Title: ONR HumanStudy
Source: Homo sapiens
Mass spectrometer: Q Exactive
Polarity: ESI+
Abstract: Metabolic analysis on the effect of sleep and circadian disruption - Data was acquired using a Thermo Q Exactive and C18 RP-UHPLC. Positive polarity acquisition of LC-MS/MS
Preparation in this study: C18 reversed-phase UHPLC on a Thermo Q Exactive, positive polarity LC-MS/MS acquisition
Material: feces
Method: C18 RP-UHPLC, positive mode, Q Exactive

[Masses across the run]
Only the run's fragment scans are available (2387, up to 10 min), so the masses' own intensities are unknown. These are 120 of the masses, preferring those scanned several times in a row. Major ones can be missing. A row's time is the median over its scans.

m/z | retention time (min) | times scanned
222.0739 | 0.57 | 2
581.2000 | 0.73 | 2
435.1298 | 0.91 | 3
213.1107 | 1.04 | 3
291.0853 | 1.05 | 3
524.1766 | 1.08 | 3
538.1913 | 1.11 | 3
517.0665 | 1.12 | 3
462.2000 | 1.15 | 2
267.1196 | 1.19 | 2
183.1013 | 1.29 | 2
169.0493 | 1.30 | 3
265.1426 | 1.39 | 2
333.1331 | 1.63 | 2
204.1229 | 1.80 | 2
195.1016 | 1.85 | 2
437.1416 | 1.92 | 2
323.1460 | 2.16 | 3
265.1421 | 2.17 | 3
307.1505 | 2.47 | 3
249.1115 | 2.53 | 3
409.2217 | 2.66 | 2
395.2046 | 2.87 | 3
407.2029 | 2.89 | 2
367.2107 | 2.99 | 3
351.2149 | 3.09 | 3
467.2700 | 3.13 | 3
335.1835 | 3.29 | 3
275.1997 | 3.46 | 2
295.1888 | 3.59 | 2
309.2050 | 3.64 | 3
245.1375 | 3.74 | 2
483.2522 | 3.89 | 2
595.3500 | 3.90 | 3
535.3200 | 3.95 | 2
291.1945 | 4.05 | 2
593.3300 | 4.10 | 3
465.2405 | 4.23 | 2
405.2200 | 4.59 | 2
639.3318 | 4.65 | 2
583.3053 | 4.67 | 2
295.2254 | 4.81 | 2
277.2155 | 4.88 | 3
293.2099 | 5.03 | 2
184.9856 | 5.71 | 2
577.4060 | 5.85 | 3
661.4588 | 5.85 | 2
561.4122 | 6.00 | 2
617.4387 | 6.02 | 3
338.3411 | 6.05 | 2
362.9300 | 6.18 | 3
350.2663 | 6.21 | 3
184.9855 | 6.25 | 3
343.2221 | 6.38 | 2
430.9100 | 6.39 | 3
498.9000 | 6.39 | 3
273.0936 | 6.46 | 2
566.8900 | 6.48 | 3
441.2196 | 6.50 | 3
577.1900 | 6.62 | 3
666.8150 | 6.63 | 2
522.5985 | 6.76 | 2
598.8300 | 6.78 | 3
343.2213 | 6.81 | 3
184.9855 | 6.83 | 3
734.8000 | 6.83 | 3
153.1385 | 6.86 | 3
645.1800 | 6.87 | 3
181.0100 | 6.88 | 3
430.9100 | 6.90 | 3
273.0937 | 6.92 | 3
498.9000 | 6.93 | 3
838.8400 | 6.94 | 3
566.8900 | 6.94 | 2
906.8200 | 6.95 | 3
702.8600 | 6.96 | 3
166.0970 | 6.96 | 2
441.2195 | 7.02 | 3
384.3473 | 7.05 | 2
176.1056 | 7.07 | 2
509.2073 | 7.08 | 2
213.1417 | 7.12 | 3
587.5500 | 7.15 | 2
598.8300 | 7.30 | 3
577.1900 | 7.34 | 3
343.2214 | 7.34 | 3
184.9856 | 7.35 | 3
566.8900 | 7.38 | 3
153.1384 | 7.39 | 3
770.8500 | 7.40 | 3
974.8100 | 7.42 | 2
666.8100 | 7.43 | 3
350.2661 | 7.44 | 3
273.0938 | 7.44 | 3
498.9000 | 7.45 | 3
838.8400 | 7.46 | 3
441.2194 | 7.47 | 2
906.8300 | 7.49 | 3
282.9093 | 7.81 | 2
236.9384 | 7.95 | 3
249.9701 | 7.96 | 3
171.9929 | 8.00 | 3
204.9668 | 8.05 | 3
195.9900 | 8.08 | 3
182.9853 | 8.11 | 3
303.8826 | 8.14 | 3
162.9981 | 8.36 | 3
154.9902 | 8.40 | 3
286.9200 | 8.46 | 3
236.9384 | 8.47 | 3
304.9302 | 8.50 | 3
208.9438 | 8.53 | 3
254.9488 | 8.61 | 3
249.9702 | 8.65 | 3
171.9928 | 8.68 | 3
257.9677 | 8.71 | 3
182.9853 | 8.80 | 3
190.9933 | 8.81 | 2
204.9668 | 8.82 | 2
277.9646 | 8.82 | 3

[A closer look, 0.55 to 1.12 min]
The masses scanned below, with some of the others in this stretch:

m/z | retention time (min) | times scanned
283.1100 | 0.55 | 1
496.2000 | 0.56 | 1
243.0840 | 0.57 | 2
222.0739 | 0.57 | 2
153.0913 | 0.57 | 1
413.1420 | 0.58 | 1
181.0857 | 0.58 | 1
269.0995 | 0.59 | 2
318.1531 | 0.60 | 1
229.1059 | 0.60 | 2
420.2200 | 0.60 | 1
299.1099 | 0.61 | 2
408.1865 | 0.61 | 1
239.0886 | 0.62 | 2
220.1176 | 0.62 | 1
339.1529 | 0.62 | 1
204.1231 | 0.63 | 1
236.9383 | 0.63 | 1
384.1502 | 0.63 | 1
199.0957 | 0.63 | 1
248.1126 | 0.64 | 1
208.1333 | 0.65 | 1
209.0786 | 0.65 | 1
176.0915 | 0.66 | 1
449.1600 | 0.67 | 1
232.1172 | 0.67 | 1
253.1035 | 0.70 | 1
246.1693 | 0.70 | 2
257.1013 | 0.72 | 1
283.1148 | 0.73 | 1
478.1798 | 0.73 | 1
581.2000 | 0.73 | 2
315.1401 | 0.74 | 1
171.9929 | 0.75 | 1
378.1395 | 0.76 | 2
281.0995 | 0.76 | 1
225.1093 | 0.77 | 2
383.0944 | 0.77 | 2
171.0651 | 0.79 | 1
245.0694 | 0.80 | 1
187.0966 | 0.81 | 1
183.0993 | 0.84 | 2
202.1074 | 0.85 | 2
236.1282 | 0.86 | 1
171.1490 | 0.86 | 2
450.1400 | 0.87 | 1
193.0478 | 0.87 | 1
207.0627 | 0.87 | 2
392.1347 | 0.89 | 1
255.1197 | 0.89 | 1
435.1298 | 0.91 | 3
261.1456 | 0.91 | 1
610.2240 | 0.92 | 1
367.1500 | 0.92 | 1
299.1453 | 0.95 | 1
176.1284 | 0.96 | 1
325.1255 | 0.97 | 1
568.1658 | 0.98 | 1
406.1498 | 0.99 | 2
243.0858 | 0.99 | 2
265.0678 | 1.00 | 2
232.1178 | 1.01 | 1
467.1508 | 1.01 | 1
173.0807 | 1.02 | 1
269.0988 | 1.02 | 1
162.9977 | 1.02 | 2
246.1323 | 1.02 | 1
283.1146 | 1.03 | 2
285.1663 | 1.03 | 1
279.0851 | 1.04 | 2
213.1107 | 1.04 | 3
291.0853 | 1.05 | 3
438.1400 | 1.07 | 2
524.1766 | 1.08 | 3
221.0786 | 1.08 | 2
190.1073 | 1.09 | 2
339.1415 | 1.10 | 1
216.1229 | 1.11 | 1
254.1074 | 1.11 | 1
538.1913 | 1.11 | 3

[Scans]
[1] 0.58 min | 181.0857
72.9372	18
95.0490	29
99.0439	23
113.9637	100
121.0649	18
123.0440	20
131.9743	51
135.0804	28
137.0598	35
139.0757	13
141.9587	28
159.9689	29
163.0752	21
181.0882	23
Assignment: Ion formula probably C10H13O3+.

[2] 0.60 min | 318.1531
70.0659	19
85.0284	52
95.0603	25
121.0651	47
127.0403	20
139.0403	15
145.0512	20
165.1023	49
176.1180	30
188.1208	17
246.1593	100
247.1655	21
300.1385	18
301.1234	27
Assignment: C14H24NO7+; most likely C14H20O7 as [M+NH4]+. No structure assigned.

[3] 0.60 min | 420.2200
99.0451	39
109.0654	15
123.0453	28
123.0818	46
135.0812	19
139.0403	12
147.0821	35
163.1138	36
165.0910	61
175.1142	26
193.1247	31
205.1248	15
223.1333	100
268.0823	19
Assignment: C19H34NO9+; most likely C19H30O9 as [M+NH4]+. No structure assigned. A better scan would help confirm this.
Assigned peaks:
- m/z 99.0451 C5H7O2+
- m/z 109.0654 C7H9O+
- m/z 123.0453 C7H7O2+
- m/z 165.0910 C10H13O2+
- m/z 223.1333 C13H19O3+

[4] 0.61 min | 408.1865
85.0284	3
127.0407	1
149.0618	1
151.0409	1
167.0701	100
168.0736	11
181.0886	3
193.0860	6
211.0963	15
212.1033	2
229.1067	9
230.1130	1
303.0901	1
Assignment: [M+NH4]+ of C17H26O10; a weak lead is COc1cc(CC(O)CO)cc(OC)c1OC1OC(CO)C(O)C(O)C1O or something close to it.
Assigned peaks:
- m/z 167.0701 C9H11O3+
- m/z 193.0860 C11H13O3+
- m/z 211.0963 C11H15O4+
- m/z 229.1067 C11H17O5+

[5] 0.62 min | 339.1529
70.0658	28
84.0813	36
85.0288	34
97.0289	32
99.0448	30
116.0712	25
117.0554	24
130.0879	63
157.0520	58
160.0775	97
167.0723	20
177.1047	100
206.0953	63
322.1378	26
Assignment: Fragments with one fitting formula: 116.0712 C5H10NO2+, 99.0448 C5H7O2+, 85.0288 C4H5O2+, 84.0813 C5H10N+, 70.0658 C4H8N+. Possible markers: 84.0813 (lysine or pipecolate immonium), 70.0658 (proline immonium).

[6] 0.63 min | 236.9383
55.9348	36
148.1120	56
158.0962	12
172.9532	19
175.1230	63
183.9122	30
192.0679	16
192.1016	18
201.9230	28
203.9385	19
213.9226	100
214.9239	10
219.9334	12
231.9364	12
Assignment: Likely inorganic or metal-containing ion. A better scan would help confirm this.

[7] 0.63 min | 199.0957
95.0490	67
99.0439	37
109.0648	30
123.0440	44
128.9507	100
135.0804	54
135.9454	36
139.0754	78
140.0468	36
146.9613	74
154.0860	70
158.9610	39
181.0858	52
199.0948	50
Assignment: C10H15O4+; most likely C10H14O4 as [M+H]+. No structure assigned.
Possible structures for C10H14O4 [M+H]+ (probability):
- 1-(2-methyl-5-oxooxolan-2-yl)pentane-1,4-dione, CC(=O)CCC(=O)C1(C)CCC(=O)O1 (18%)
- 2-(3-carboxy-2-hydroxypropyl)-3-methyl-2-cyclopentenone, CC1=C(CC(O)CC(=O)O)C(=O)CC1 (6%)
- Stagonolide d, CC1OC(=O)CCC(O)C=CC2OC12 (4%)
- other (72%)
Assigned peaks:
- m/z 95.0490 C6H7O+
- m/z 99.0439 C5H7O2+
- m/z 109.0648 C7H9O+ loss of C3H6O3
- m/z 123.0440 C7H7O2+ loss of C3H8O2
- m/z 139.0754 C8H11O2+ loss of C2H4O2
- m/z 181.0858 C10H13O3+ loss of H2O
- m/z 199.0948 precursor

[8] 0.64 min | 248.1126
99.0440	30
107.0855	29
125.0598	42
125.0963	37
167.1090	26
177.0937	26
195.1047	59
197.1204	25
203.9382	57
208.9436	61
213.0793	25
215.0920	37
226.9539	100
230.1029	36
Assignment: Losses from the precursor: H2O to 230.1029.

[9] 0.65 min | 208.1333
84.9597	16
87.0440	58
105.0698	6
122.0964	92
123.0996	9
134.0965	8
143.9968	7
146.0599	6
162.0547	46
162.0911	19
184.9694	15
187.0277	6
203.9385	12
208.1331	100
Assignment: The ion is C12H18NO2+.
Possible structures for C12H18NO2 [M]+ (probability):
- 4-(2,4,6-trimethylpyridin-1-ium-1-yl)butanoic acid, Cc1cc(C)[n+](CCCC(=O)O)c(C)c1 (20%)
- other (80%)
Assigned peaks:
- m/z 87.0440 C4H7O2+
- m/z 105.0698 C8H9+
- m/z 122.0964 C8H12N+ loss of C4H6O2
- m/z 134.0965 C9H12N+ loss of C3H6O2
- m/z 146.0599 C9H8NO+
- m/z 162.0911 C10H12NO+ loss of C2H6O
- m/z 208.1331 precursor

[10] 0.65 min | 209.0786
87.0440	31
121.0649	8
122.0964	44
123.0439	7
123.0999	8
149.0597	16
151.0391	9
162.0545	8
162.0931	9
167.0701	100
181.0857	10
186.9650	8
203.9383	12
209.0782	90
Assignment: C9H14NaO4+; most likely C9H14O4 as [M+Na]+. No structure assigned. Another ion of the same compound would help confirm this.
Assigned peaks:
- m/z 87.0440 C4H7O2+
- m/z 121.0649 C8H9O+
- m/z 123.0439 C7H7O2+
- m/z 149.0597 C9H9O2+
- m/z 167.0701 C9H11O3+
- m/z 209.0782 precursor

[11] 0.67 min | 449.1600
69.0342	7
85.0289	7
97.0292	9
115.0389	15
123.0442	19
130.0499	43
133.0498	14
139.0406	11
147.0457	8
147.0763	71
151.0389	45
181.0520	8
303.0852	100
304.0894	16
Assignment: Fragments with one fitting formula: 130.0499 C5H8NO3+, 115.0389 C5H7O3+, 97.0292 C5H5O2+, 85.0289 C4H5O2+, 69.0342 C4H5O+.

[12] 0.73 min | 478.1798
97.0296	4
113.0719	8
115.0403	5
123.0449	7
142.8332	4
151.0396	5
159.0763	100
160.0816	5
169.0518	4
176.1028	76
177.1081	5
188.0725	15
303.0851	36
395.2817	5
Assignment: Fragments with one fitting formula: 123.0449 C7H7O2+, 113.0719 C5H9N2O+.

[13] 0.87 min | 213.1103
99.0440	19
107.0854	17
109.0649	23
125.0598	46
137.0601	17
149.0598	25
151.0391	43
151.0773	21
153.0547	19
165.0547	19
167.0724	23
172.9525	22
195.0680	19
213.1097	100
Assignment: Fragments with one fitting formula: 107.0854 C8H11+.

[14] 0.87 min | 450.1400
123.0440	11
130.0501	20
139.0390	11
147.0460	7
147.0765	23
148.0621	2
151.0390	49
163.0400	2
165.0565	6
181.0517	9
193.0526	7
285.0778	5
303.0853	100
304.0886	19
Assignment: Ion formula probably C21H24NO10+.
Possible structures for C21H23NO10 [M+H]+ (probability):
- O=C(O)CCC(NCc1c(O)cc(O)c2c1OC(c1ccc(O)c(O)c1)C(O)C2)C(=O)O (in silico) (14%)
- other (86%)
Assigned peaks:
- m/z 123.0440 C7H7O2+
- m/z 130.0501 C5H8NO3+
- m/z 139.0390 C7H7O3+
- m/z 151.0390 C8H7O3+
- m/z 303.0853 C16H15O6+

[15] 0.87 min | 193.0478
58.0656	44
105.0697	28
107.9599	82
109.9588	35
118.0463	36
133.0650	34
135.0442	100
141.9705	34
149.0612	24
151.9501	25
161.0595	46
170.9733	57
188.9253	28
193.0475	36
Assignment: Ion formula probably C8H10NaO4+. Another ion of the same compound would help confirm this. Some main peaks are unassigned, so the spectrum may be mixed.

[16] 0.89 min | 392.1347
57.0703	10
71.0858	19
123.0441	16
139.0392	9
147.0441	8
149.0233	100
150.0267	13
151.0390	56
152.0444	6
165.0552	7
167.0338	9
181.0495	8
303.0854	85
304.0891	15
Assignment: C19H22NO8+; most likely C19H18O8 as [M+NH4]+. No structure assigned.
Assigned peaks:
- m/z 57.0703 C4H9+
- m/z 71.0858 C5H11+
- m/z 123.0441 C7H7O2+
- m/z 139.0392 C7H7O3+
- m/z 147.0441 C9H7O2+
- m/z 149.0233 C8H5O3+
- m/z 151.0390 C8H7O3+
- m/z 165.0552 C9H9O3+
- m/z 167.0338 C8H7O4+
- m/z 181.0495 C9H9O4+
- m/z 303.0854 C16H15O6+ loss of C3H7NO2

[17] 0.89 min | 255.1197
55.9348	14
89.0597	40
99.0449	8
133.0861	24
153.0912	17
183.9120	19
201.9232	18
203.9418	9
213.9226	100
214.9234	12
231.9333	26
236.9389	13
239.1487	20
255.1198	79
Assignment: Fragments with one fitting formula: 99.0449 C5H7O2+, 89.0597 C4H9O2+. Possible markers: 89.0597 (polyethylene glycol unit).

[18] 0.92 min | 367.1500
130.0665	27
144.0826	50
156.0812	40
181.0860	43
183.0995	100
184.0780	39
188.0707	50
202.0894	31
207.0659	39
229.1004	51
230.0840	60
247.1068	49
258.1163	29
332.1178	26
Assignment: The ion is C17H23N2O7+. A better scan would help confirm this.

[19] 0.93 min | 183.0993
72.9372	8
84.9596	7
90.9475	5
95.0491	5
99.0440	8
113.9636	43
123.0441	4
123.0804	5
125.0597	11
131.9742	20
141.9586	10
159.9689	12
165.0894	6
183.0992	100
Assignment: Ion formula probably C6H11N6O+. A better scan would help confirm this.

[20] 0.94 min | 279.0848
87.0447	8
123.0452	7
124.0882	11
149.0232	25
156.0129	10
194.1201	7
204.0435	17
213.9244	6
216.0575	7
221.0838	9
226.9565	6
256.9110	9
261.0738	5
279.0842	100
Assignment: Ion formula probably C12H16NaO6+. Another ion of the same compound would help confirm this.

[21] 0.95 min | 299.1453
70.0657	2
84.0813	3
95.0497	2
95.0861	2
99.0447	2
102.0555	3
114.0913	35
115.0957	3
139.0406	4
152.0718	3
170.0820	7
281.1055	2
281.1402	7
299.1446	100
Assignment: Fragments with one fitting formula: 152.0718 C8H10NO2+, 102.0555 C4H8NO2+, 95.0497 C6H7O+, 84.0813 C5H10N+, 70.0657 C4H8N+.

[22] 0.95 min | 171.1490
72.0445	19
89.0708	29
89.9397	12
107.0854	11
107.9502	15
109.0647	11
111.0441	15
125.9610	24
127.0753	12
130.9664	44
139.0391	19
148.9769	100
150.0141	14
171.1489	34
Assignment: Ion formula probably C9H19N2O+. Some main peaks are unassigned, so the spectrum may be mixed.

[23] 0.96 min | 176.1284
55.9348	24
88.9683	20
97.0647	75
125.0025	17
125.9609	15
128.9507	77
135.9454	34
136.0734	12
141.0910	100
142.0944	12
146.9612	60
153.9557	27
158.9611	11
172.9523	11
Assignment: Ion formula probably C8H18NO3+. A better scan would help confirm this. Some main peaks are unassigned, so the spectrum may be mixed.

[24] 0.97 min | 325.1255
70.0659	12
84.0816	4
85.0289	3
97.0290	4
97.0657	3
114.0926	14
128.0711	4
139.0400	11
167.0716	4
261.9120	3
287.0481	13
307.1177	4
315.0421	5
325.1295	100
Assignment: Fragments with one fitting formula: 97.0657 C6H9O+, 97.0290 C5H5O2+, 85.0289 C4H5O2+, 84.0816 C5H10N+, 70.0659 C4H8N+. Possible markers: 84.0816 (lysine or pipecolate immonium), 70.0659 (proline immonium).

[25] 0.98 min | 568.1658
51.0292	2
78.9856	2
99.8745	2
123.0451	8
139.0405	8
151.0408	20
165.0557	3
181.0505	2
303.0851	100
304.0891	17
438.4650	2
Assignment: Ion formula probably C25H30NO14+. A better scan would help confirm this.
Assigned peaks:
- m/z 123.0451 C7H7O2+
- m/z 303.0851 C16H15O6+

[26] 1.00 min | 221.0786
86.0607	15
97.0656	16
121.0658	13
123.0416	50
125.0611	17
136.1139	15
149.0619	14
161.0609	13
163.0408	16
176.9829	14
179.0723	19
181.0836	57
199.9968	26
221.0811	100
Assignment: Fragments with one fitting formula: 121.0658 C8H9O+, 97.0656 C6H9O+, 86.0607 C4H8NO+.

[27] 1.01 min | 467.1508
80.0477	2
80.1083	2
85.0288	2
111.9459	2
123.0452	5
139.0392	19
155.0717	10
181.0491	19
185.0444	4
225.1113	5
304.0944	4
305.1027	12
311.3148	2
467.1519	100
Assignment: C20H28NaO11+; most likely C20H28O11 as [M+Na]+. No structure assigned. Another ion of the same compound would help confirm this.
Assigned peaks:
- m/z 85.0288 C4H5O2+
- m/z 123.0452 C7H7O2+
- m/z 139.0392 C7H7O3+
- m/z 181.0491 C9H9O4+
- m/z 185.0444 C8H9O5+
- m/z 305.1027 C16H17O6+
- m/z 467.1519 precursor

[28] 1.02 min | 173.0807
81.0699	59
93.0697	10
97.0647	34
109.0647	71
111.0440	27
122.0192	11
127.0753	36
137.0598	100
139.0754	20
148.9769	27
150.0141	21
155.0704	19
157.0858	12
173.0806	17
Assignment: C8H13O4+; most likely C8H12O4 as [M+H]+. No structure assigned.
Assigned peaks:
- m/z 81.0699 C6H9+ loss of C2H4O4
- m/z 93.0697 C7H9+ loss of CH4O4
- m/z 97.0647 C6H9O+ loss of C2H4O3
- m/z 109.0647 C7H9O+ loss of CH2O2 + H2O
- m/z 111.0440 C6H7O2+ loss of C2H6O2
- m/z 127.0753 C7H11O2+ loss of CH2O2
- m/z 137.0598 C8H9O2+ loss of 2 H2O
- m/z 155.0704 C8H11O3+ loss of H2O
- m/z 173.0806 precursor

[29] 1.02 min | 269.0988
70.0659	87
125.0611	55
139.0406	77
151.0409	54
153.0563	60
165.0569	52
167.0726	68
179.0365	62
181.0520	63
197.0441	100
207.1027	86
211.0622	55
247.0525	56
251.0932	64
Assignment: No annotation.

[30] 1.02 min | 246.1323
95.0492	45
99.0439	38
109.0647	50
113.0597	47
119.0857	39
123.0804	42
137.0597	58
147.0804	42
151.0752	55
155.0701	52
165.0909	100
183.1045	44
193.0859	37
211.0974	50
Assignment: Ion formula probably C11H20NO5+.
Assigned peaks:
- m/z 95.0492 C6H7O+
- m/z 99.0439 C5H7O2+
- m/z 109.0647 C7H9O+
- m/z 113.0597 C6H9O2+
- m/z 119.0857 C9H11+
- m/z 137.0597 C8H9O2+
- m/z 147.0804 C10H11O+
- m/z 151.0752 C9H11O2+
- m/z 155.0701 C8H11O3+ loss of C3H9NO2
- m/z 165.0909 C10H13O2+
- m/z 193.0859 C11H13O3+ loss of 2 H2O + NH3
- m/z 211.0974 C11H15O4+ loss of H2O + NH3

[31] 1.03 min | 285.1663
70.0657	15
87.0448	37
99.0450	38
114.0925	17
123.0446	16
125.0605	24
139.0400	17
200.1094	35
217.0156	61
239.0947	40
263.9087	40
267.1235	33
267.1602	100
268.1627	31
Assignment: Fragments with one fitting formula: 114.0925 C6H12NO+, 99.0450 C5H7O2+, 87.0448 C4H7O2+, 70.0657 C4H8N+.

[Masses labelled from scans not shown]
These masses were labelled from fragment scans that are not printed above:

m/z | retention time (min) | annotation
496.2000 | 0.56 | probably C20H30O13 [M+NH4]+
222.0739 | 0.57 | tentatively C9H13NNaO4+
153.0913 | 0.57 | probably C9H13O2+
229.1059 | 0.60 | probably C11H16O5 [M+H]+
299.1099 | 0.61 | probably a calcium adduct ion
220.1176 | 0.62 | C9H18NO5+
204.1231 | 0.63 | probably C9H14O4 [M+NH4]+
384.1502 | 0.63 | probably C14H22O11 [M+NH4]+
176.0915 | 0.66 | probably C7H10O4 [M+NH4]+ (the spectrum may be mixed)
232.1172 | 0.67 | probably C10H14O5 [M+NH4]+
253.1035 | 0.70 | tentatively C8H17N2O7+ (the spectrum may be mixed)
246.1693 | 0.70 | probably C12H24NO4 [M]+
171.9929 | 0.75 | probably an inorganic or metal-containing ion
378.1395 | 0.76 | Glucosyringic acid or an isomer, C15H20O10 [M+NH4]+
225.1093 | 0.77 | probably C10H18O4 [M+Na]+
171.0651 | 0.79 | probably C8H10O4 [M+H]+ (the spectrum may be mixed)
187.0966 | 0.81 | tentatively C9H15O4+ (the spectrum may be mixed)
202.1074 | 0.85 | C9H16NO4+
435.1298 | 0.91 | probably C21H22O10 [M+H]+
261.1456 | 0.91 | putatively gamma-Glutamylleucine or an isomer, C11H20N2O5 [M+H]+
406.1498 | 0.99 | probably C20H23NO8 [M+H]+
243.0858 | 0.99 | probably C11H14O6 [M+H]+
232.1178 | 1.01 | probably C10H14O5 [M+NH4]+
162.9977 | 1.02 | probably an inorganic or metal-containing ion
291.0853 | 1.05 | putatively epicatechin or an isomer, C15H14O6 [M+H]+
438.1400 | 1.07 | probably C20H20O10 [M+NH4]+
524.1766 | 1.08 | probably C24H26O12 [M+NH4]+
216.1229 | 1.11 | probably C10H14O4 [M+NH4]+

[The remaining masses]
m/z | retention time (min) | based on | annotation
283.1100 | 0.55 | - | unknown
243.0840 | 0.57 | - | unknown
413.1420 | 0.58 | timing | probably [M+Na]+ of the molecule that gives 408.1865 (tentatively COc1cc(CC(O)CO)cc(OC)c1OC1OC(CO)C(O)C(O)C1O or an isomer)
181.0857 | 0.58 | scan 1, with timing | probably [M+H-H2O]+ of the molecule that gives 199.0957 (C10H14O4)
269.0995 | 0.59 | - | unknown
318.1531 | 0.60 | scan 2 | probably C14H20O7 [M+NH4]+
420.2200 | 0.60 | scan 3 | probably C19H30O9 [M+NH4]+
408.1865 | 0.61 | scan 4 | tentatively COc1cc(CC(O)CO)cc(OC)c1OC1OC(CO)C(O)C(O)C1O or an isomer, C17H26O10 [M+NH4]+
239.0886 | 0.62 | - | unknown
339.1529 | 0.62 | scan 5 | unknown
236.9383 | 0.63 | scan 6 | probably an inorganic or metal-containing ion
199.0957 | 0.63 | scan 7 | probably C10H14O4 [M+H]+
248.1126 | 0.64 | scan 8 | unknown
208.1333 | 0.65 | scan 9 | C12H18NO2+
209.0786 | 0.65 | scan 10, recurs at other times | probably C9H14O4 [M+Na]+ (perhaps background, or a peak's tail)
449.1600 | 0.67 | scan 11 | unknown
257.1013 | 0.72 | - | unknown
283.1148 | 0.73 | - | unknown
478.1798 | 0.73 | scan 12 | unknown
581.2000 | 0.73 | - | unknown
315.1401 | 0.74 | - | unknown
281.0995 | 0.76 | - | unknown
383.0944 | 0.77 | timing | probably [M+Na]+ of the molecule that gives 378.1395 (Glucosyringic acid or an isomer)
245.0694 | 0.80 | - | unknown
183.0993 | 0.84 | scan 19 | tentatively C6H11N6O+
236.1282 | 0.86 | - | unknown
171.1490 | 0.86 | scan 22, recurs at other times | tentatively C9H19N2O+ (the spectrum may be mixed) (perhaps background, or a peak's tail)
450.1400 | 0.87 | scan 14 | tentatively C21H24NO10+
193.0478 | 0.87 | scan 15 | tentatively C8H10NaO4+ (the spectrum may be mixed)
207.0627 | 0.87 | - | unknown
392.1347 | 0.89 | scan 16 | probably C19H18O8 [M+NH4]+
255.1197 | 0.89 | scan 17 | unknown
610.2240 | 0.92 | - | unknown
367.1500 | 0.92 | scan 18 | probably C17H23N2O7+
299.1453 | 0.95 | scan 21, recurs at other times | unknown (perhaps background, or a peak's tail)
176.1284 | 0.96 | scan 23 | tentatively C8H18NO3+ (the spectrum may be mixed)
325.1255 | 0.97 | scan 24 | unknown
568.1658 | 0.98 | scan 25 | tentatively C25H30NO14+
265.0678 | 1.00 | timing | probably [M+Na]+ of the molecule that gives 243.0858 (C11H14O6)
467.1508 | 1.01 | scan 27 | probably C20H28O11 [M+Na]+
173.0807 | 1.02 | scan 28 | probably C8H12O4 [M+H]+
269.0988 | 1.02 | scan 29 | unknown
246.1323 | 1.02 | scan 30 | tentatively C11H20NO5+
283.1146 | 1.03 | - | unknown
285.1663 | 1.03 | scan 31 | unknown
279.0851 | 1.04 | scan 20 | tentatively C12H16NaO6+
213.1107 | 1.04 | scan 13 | unknown
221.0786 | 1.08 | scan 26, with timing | probably [M+Na]+ of the molecule that gives 216.1229 (C10H14O4)
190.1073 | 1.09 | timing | probably [M+NH4]+ of the molecule that gives 173.0807 (C8H12O4)
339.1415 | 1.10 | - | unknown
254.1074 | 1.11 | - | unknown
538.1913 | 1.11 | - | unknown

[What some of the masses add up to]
- At 0.61 min, 2 masses probably come from one molecule, tentatively COc1cc(CC(O)CO)cc(OC)c1OC1OC(CO)C(O)C(O)C1O or an isomer (C17H26O10): 408.1865 [M+NH4]+ and 413.1420 [M+Na]+.
- At 0.63 min, 2 masses probably come from one molecule, C10H14O4: 199.0957 [M+H]+ and 181.0857 [M+H-H2O]+.
- At 0.76 min, 2 masses probably come from one molecule, Glucosyringic acid or an isomer (C15H20O10): 378.1395 [M+NH4]+ and 383.0944 [M+Na]+.
- At 0.99 min, 2 masses probably come from one molecule, C11H14O6: 243.0858 [M+H]+ and 265.0678 [M+Na]+.
- At 1.02 min, 2 masses probably come from one molecule, C8H12O4: 173.0807 [M+H]+ and 190.1073 [M+NH4]+.
- At 1.11 min, 2 masses probably come from one molecule, C10H14O4: 216.1229 [M+NH4]+ and 221.0786 [M+Na]+.